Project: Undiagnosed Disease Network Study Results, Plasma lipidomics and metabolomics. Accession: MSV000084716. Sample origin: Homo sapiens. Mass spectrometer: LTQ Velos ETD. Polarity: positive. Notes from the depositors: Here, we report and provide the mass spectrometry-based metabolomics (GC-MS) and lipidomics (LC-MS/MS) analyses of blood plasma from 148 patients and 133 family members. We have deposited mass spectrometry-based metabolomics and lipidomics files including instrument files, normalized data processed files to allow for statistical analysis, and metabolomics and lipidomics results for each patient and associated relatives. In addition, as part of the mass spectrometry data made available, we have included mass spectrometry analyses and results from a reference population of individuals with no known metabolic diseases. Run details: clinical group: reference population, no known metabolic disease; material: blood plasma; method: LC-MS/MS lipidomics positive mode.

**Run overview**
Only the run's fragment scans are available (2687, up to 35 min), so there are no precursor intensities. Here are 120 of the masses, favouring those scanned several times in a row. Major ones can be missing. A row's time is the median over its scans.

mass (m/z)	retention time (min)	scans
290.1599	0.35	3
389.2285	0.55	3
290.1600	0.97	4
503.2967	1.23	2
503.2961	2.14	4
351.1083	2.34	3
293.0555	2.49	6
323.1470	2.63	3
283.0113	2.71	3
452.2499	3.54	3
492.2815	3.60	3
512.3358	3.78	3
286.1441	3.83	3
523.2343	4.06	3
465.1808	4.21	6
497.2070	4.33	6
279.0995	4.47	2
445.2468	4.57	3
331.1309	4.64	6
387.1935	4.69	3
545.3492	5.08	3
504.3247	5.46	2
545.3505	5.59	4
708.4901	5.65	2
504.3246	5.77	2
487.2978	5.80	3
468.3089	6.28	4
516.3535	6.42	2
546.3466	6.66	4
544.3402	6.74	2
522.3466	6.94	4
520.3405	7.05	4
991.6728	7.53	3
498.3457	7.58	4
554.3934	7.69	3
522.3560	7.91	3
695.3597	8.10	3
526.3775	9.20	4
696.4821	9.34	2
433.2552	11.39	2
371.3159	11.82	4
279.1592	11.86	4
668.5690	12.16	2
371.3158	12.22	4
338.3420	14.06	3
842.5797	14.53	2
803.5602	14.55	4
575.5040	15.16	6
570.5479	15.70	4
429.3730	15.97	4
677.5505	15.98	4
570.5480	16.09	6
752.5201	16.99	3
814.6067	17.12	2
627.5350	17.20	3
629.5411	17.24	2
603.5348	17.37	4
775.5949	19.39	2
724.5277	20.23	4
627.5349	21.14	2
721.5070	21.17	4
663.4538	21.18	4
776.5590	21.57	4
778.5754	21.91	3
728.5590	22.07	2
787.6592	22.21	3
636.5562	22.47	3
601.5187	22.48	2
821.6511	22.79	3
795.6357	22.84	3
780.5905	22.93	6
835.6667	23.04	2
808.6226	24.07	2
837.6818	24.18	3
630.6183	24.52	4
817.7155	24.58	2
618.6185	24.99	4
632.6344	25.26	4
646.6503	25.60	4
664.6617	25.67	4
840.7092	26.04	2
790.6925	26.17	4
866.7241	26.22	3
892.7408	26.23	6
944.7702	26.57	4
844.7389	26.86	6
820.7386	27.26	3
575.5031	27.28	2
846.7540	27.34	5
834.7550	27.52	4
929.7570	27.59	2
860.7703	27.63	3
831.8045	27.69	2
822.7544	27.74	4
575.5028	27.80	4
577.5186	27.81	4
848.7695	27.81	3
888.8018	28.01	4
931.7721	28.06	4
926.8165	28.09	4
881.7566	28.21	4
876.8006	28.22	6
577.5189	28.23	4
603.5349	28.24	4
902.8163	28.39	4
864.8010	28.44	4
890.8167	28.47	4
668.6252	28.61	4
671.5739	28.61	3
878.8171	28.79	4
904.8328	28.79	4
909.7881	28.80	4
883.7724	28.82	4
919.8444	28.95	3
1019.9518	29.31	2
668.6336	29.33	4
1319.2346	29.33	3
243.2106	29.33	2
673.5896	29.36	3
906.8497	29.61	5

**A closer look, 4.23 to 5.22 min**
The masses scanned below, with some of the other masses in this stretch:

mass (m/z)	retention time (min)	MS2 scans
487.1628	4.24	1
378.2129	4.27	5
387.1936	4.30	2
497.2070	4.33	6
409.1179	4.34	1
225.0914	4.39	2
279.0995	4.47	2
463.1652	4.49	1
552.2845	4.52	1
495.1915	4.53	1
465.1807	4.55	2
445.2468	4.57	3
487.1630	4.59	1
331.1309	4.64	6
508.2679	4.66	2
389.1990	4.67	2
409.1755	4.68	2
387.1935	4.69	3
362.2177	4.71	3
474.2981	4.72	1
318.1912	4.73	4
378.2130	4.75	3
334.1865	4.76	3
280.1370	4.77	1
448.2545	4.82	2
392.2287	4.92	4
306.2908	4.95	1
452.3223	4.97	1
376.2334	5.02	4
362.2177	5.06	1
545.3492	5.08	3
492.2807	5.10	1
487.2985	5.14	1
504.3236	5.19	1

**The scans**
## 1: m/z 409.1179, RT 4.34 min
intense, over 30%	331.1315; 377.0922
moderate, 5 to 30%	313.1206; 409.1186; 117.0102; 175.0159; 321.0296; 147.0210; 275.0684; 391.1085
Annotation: Reads as metal adduct ion. Confidence 0.80.

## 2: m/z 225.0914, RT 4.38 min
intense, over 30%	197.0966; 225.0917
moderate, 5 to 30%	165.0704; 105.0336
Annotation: Tentatively methyl 2-hydroxy-2,2-diphenylacetate, COC(=O)C(O)(c1ccccc1)c1ccccc1 (C15H14O3, [M+H-H2O]+). Confidence 0.69.
Candidates for C15H14O3 [M+H-H2O]+, with the chance of each:
methyl 2-hydroxy-2,2-diphenylacetate, COC(=O)C(O)(c1ccccc1)c1ccccc1: 69%
something else: 31%
Assigned peaks:
225.0917 = C15H13O2+ precursor
197.0966 = C14H13O+ (CO lost)
165.0704 = C13H9+ (C2H4O2 lost)
105.0336 = C7H5O+

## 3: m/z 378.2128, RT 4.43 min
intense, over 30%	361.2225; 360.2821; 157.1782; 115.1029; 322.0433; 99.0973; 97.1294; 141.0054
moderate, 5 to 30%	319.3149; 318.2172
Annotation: Tentative composition C17H32NO8+. A better scan would help confirm this. Much of the strong signal is not assigned to this ion.

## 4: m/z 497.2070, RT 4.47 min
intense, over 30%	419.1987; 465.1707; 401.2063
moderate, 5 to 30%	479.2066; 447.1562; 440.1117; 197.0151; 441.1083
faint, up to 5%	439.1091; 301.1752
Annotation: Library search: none. Formula: undetermined.

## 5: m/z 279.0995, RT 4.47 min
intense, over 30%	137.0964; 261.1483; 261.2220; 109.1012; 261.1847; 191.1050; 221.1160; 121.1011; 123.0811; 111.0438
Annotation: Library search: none. Formula: undetermined. By mass alone: 137.0964 C9H13O+, 123.0811 C8H11O+, 121.1011 C9H13+, 109.1012 C8H13+.

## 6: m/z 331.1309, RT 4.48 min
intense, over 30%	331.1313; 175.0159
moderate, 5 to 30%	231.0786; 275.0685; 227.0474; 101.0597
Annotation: Tentative composition C15H24O6P+. Confidence 0.50.
Candidates for C15H23O6P [M+H]+, with the chance of each:
CCCCOP(=O)(OCC1(CO)COC1)Oc1ccccc1 (in silico): 15%
something else: 85%
Assigned peaks:
331.1313 = C15H24O6P+ precursor
275.0685 = C11H16O6P+ (C4H8 lost)
231.0786 = C10H16O4P+
227.0474 = C10H12O4P+
175.0159 = C6H8O4P+
101.0597 = C5H9O2+

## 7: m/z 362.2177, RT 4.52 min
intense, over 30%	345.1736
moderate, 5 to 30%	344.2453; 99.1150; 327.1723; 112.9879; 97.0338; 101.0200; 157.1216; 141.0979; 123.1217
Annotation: The ion is C17H32NO7+. A better scan would help confirm this. Much of the strong signal is not assigned to this ion.

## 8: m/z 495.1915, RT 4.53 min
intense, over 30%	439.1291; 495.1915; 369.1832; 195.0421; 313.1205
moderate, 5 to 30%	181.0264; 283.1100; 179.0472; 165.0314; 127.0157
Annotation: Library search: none. Candidate ion formulas, none certain: C21H37O9P2+ 0.78. If right, neutral C21H36O9P2, [M+H]+. Under C21H37O9P2+: assigned ions: 439.1291 C17H29O9P2+, 369.1832 C19H30O5P+, 313.1205 C15H22O5P+, 283.1100 C14H20O4P+, 195.0421 C6H12O5P+, 181.0264 C5H10O5P+, 179.0472 C6H12O4P+, 165.0314 C5H10O4P+, 127.0157 C2H8O4P+. Losses from the precursor: C4H8 to 439.1291.

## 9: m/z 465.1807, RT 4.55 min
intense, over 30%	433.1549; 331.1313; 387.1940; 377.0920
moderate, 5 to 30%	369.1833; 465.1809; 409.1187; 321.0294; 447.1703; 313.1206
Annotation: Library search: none. Candidate ion formulas, none certain: C20H35O8P2+ 0.60. If right, neutral C20H34O8P2, [M+H]+. Under C20H35O8P2+: fragment formulas: 447.1703 C20H33O7P2+, 433.1549 C19H31O7P2+, 409.1187 C16H27O8P2+, 377.0920 C15H23O7P2+, 369.1833 C19H30O5P+, 321.0294 C11H15O7P2+, 313.1206 C15H22O5P+. Losses from the precursor: CH4O to 433.1549, C4H8 to 409.1187.

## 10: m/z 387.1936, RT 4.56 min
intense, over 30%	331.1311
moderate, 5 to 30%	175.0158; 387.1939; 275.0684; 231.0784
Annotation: Tentative composition C22H23N6O+. May be an in-source fragment. Confidence 0.62.
Assigned peaks:
387.1939 = C22H23N6O+ precursor
331.1311 = C18H15N6O+ (C4H8 lost)

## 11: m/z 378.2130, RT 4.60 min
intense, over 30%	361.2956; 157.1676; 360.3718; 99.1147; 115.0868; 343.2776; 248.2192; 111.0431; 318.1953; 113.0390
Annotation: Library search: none. Formula: undetermined. By mass alone: 115.0868 C5H11N2O+, 113.0390 C9H5+.

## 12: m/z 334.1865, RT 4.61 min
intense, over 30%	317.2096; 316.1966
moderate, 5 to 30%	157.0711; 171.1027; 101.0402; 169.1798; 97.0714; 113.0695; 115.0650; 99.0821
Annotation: The ion is C15H28NO7+. A better scan would help confirm this. Much of the strong signal is not assigned to this ion.

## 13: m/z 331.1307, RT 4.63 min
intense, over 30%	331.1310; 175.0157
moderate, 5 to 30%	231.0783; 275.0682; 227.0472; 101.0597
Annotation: Tentative composition C15H24O6P+. Confidence 0.50.
Candidates for C15H23O6P [M+H]+, with the chance of each:
CCCCOP(=O)(OCC1(CO)COC1)Oc1ccccc1 (in silico): 15%
something else: 85%
Assigned peaks:
331.1310 = C15H24O6P+ precursor
275.0682 = C11H16O6P+ (C4H8 lost)
231.0783 = C10H16O4P+
227.0472 = C10H12O4P+
175.0157 = C6H8O4P+
101.0597 = C5H9O2+

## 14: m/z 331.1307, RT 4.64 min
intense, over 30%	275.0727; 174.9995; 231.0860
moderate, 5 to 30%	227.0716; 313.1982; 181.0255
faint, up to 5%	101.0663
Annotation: Tentative composition C18H15N6O+. May be an in-source fragment. Much of the strong signal is not assigned to this ion.

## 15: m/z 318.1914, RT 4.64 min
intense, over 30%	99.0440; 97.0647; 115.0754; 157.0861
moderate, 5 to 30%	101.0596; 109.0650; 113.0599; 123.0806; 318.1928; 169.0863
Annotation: Ion C15H28NO6+, likely [M+NH4]+ of C15H24O6; structure open. Confidence 0.88.
Candidates for C15H24O6 [M+NH4]+, with the chance of each:
CC=COC1C(C2COC(C)(C)O2)OC2OC(C)(C)OC21: 11%
something else: 89%
Assigned peaks:
318.1928 = C15H28NO6+ precursor
169.0863 = C9H13O3+
157.0861 = C8H13O3+
123.0806 = C8H11O+
115.0754 = C6H11O2+
113.0599 = C6H9O2+
109.0650 = C7H9O+
101.0596 = C5H9O2+
99.0440 = C5H7O2+
97.0647 = C6H9O+

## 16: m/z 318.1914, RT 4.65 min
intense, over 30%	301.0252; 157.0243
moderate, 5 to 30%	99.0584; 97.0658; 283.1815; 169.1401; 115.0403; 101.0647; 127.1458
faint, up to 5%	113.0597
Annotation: The ion is C15H28NO6+. A better scan would help confirm this. Much of the strong signal is not assigned to this ion.

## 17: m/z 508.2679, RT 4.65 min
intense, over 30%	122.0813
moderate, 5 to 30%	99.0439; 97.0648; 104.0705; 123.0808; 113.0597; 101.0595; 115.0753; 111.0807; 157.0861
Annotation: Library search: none. Formula: undetermined. By mass alone: 157.0861 C8H13O3+, 123.0808 C8H11O+, 122.0813 C4H12NO3+, 113.0597 C6H9O2+, 111.0807 C7H11O+, 104.0705 C4H10NO2+, 97.0648 C6H9O+.

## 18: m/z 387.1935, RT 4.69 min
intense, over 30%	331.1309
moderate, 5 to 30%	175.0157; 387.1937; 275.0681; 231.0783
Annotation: Tentative composition C22H23N6O+. May be an in-source fragment. Confidence 0.70.
Assigned peaks:
387.1937 = C22H23N6O+ precursor
331.1309 = C18H15N6O+ (C4H8 lost)

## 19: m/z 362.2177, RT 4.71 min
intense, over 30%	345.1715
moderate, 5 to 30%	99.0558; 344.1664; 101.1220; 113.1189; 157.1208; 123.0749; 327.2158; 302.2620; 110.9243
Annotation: The ion is C17H32NO7+. A better scan would help confirm this. Much of the strong signal is not assigned to this ion.

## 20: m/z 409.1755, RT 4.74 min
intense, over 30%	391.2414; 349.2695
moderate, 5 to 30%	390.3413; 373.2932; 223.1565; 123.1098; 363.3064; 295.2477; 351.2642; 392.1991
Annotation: Tentative composition C23H25N2O5+. A better scan would help confirm this.

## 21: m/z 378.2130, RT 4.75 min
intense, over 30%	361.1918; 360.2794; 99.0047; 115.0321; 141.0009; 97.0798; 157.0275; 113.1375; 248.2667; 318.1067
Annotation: Tentative composition C17H32NO8+. A better scan would help confirm this. Much of the strong signal is not assigned to this ion.

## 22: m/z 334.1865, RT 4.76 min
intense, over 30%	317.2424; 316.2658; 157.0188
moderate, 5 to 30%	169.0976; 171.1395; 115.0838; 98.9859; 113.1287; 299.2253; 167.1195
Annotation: The ion is C15H28NO7+. A better scan would help confirm this. Much of the strong signal is not assigned to this ion.

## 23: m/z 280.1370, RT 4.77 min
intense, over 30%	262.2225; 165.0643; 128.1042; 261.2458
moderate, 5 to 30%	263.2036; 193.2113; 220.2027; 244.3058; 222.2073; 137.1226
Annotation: The ion is C15H22NO2S+. A better scan would help confirm this. Much of the strong signal is not assigned to this ion.

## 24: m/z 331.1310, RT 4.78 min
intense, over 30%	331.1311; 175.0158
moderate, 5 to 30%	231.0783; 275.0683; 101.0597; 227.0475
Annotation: Tentative composition C15H24O6P+. Confidence 0.50.
Candidates for C15H23O6P [M+H]+, with the chance of each:
CCCCOP(=O)(OCC1(CO)COC1)Oc1ccccc1 (in silico): 15%
something else: 85%
Assigned peaks:
331.1311 = C15H24O6P+ precursor
275.0683 = C11H16O6P+ (C4H8 lost)
231.0783 = C10H16O4P+
227.0475 = C10H12O4P+
175.0158 = C6H8O4P+
101.0597 = C5H9O2+

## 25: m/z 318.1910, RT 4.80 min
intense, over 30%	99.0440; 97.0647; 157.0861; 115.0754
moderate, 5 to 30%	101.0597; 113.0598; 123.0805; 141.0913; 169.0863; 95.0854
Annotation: Ion C15H28NO6+, likely [M+NH4]+ of C15H24O6; structure open. Confidence 0.87.
Candidates for C15H24O6 [M+NH4]+, with the chance of each:
CC=COC1C(C2COC(C)(C)O2)OC2OC(C)(C)OC21: 11%
something else: 89%
Assigned peaks:
169.0863 = C9H13O3+
157.0861 = C8H13O3+
141.0913 = C8H13O2+
123.0805 = C8H11O+
115.0754 = C6H11O2+
113.0598 = C6H9O2+
101.0597 = C5H9O2+
99.0440 = C5H7O2+
97.0647 = C6H9O+
95.0854 = C7H11+

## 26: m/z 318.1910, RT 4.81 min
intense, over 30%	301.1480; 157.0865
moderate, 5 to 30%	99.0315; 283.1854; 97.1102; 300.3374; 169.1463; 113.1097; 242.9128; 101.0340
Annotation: The ion is C15H28NO6+. A better scan would help confirm this. Much of the strong signal is not assigned to this ion.

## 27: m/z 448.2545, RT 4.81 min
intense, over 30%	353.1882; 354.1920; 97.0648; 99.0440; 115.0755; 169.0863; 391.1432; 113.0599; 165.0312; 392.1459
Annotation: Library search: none. Formula: undetermined. By mass alone: 115.0755 C6H11O2+, 113.0599 C6H9O2+, 97.0648 C6H9O+.

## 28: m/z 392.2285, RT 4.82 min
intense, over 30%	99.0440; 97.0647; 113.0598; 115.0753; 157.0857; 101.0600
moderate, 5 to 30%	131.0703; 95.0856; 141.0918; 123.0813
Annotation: Tentative composition C18H34NO8+. Confidence 0.64.
Assigned peaks:
157.0857 = C8H13O3+
141.0918 = C8H13O2+
131.0703 = C6H11O3+
123.0813 = C8H11O+
115.0753 = C6H11O2+
113.0598 = C6H9O2+
101.0600 = C5H9O2+
99.0440 = C5H7O2+
97.0647 = C6H9O+
95.0856 = C7H11+

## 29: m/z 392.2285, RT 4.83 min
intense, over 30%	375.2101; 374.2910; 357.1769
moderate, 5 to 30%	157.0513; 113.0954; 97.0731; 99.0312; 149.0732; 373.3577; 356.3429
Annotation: Tentative composition C18H34NO8+. A better scan would help confirm this. Much of the strong signal is not assigned to this ion.

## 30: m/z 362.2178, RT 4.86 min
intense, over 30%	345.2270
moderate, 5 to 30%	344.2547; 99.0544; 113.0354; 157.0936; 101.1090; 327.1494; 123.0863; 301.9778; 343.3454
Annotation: The ion is C17H32NO7+. A better scan would help confirm this. Much of the strong signal is not assigned to this ion.

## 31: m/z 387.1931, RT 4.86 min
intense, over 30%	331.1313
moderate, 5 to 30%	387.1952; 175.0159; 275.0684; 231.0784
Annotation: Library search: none. Candidate ion formulas, none certain: C24H28NaO3+ 0.15. Losses from the precursor: C4H8 to 331.1313.

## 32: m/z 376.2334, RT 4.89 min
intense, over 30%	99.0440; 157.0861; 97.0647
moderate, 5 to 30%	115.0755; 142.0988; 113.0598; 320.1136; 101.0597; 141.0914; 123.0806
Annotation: Ion C18H34NO7+, likely [M+NH4]+ of C18H30O7; structure open. Confidence 0.79.
Assigned peaks:
157.0861 = C8H13O3+
141.0914 = C8H13O2+
123.0806 = C8H11O+
115.0755 = C6H11O2+
113.0598 = C6H9O2+
101.0597 = C5H9O2+
99.0440 = C5H7O2+
97.0647 = C6H9O+

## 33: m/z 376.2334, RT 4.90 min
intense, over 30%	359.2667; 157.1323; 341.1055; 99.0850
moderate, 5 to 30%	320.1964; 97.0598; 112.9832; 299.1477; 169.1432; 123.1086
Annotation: Tentative composition C18H34NO7+. A better scan would help confirm this. Much of the strong signal is not assigned to this ion.

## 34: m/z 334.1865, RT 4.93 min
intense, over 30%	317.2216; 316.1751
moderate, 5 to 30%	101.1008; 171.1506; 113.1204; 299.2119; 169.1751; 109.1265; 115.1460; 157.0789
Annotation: The ion is C15H28NO7+. A better scan would help confirm this. Much of the strong signal is not assigned to this ion.

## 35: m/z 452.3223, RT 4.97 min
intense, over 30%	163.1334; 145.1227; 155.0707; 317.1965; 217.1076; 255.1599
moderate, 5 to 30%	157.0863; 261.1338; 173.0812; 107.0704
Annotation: [M+NH4]+ of C22H42O8, probably Bis[2-(2-butoxyethoxy)ethyl] hexandioate, CCCCOCCOCCOC(=O)CCCCC(=O)OCCOCCOCCCC. Confidence 0.72.
Candidates for C22H42O8 [M+NH4]+, with the chance of each:
Bis[2-(2-butoxyethoxy)ethyl] hexandioate, CCCCOCCOCCOC(=O)CCCCC(=O)OCCOCCOCCCC: 72%
bis[2-[2-(2-methylpropoxy)ethoxy]ethyl] hexanedioate, CC(C)COCCOCCOC(=O)CCCCC(=O)OCCOCCOCC(C)C: 7%
bis[2-(2-butoxyethoxy)ethyl] 3-methylpentanedioate, CCCCOCCOCCOC(=O)CC(C)CC(=O)OCCOCCOCCCC: 3%
something else: 18%
Assigned peaks:
217.1076 = C10H17O5+
173.0812 = C8H13O4+
163.1334 = C8H19O3+
157.0863 = C8H13O3+
155.0707 = C8H11O3+
145.1227 = C8H17O2+
107.0704 = C4H11O3+

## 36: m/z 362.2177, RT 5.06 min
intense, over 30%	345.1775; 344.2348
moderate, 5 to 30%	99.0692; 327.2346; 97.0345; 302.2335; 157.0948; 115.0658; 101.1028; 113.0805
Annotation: The ion is C17H32NO7+. A better scan would help confirm this.

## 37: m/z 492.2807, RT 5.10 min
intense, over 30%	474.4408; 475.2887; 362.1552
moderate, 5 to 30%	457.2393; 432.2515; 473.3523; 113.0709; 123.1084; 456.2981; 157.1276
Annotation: The ion is C23H42NO10+. A better scan would help confirm this. Much of the strong signal is not assigned to this ion.

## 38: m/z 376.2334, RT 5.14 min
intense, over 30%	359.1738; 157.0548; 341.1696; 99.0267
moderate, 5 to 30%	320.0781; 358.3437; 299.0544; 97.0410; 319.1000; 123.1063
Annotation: Tentative composition C18H34NO7+. A better scan would help confirm this. Much of the strong signal is not assigned to this ion.

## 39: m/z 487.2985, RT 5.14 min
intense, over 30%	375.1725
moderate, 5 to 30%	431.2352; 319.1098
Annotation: Tentatively CC(C)(C)c1cc2c(c(C(C)(C)C)c1)OP(=O)(O)Oc1c(cc(C(C)(C)C)cc1C(C)(C)C)C2 (C29H43O4P, [M+H]+). Confidence 0.52. Class: Organic phosphoric acids and derivatives.
Candidates for C29H43O4P [M+H]+, with the chance of each:
CC(C)(C)c1cc2c(c(C(C)(C)C)c1)OP(=O)(O)Oc1c(cc(C(C)(C)C)cc1C(C)(C)C)C2: 52%
CC(C)(C)c1ccc2c(C(C)(C)C)c1Cc1c(C(C)(C)C)ccc(c1C(C)(C)C)OP(=O)(O)O2: 4%
COP1(=O)Oc2c(cc(C(C)(C)C)cc2C(C)(C)C)-c2cc(C(C)(C)C)cc(C(C)(C)C)c2O1: 4%
CC(C)(C)c1cc2c(c(C(C)(C)C)c1)Cc1c(cc(C(C)(C)C)cc1C(C)(C)C)OP(=O)(O)O2: 4%
something else: 36%
Assigned peaks:
431.2352 = C25H36O4P+ (C4H8 lost)
375.1725 = C21H28O4P+
319.1098 = C17H20O4P+

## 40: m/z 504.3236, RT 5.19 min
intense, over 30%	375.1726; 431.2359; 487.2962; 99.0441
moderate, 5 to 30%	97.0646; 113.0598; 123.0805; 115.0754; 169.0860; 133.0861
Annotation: Elutes with scan 39, and the two masses fit one molecule, C29H43O4P, as [M+H]+ there and [M+NH4]+ here. Tentatively CC(C)(C)c1cc2c(c(C(C)(C)C)c1)OP(=O)(O)Oc1c(cc(C(C)(C)C)cc1C(C)(C)C)C2 (C29H43O4P, [M+NH4]+). A better scan would help confirm this. Confidence 0.57.
Candidates for C29H43O4P [M+NH4]+, with the chance of each:
CC(C)(C)c1cc2c(c(C(C)(C)C)c1)OP(=O)(O)Oc1c(cc(C(C)(C)C)cc1C(C)(C)C)C2: 57%
something else: 43%
Assigned peaks:
487.2962 = C29H44O4P+ (NH3 lost)
431.2359 = C25H36O4P+ (C4H11N lost)
375.1726 = C21H28O4P+
123.0805 = C8H11O+
97.0646 = C6H9O+

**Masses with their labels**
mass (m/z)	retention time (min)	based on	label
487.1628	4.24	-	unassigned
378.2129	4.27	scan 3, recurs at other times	tentatively C17H32NO8+ (the spectrum may be mixed) (perhaps background, or a peak's tail)
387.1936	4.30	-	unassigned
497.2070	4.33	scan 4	unassigned
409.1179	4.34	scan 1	probably a metal adduct ion
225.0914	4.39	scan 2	tentatively methyl 2-hydroxy-2,2-diphenylacetate, C15H14O3 [M+H-H2O]+
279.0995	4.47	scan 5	unassigned
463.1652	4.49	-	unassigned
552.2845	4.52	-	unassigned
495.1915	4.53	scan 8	unassigned
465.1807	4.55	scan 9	unassigned
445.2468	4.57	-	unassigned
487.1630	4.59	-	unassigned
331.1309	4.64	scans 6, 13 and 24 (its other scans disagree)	tentatively C15H24O6P+
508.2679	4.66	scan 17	unassigned
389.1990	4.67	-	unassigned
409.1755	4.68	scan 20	tentatively C23H25N2O5+
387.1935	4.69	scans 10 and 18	tentatively C22H23N6O+
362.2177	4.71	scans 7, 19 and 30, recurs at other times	probably C17H32NO7+ (the spectrum may be mixed) (perhaps background, or a peak's tail)
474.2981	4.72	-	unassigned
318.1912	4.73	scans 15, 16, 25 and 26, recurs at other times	probably C15H24O6 [M+NH4]+ (perhaps background, or a peak's tail)
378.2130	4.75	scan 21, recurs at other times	tentatively C17H32NO8+ (the spectrum may be mixed) (perhaps background, or a peak's tail)
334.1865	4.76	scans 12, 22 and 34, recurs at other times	probably C15H28NO7+ (the spectrum may be mixed) (perhaps background, or a peak's tail)
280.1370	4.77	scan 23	probably C15H22NO2S+ (the spectrum may be mixed)
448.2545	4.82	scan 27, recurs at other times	unassigned (perhaps background, or a peak's tail)
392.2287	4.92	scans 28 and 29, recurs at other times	tentatively C18H34NO8+ (perhaps background, or a peak's tail)
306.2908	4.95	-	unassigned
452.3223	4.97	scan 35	likely Bis[2-(2-butoxyethoxy)ethyl] hexandioate, C22H42O8 [M+NH4]+, usually a lab contaminant
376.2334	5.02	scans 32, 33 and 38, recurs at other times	probably C18H30O7 [M+NH4]+ (perhaps background, or a peak's tail)
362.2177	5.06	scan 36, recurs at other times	probably C17H32NO7+ (perhaps background, or a peak's tail)
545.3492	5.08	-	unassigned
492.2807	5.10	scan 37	probably C23H42NO10+ (the spectrum may be mixed)
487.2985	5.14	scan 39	tentatively CC(C)(C)c1cc2c(c(C(C)(C)C)c1)OP(=O)(O)Oc1c(cc(C(C)(C)C)cc1C(C)(C)C)C2, C29H43O4P [M+H]+, usually a lab contaminant
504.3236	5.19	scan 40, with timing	probably [M+NH4]+ of the molecule that gives 487.2985 (C29H43O4P), usually a lab contaminant

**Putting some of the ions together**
- At 5.14 min, 2 masses probably come from one molecule, tentatively CC(C)(C)c1cc2c(c(C(C)(C)C)c1)OP(=O)(O)Oc1c(cc(C(C)(C)C)cc1C(C)(C)C)C2 (C29H43O4P), usually a lab contaminant: 487.2985 [M+H]+ and 504.3236 [M+NH4]+.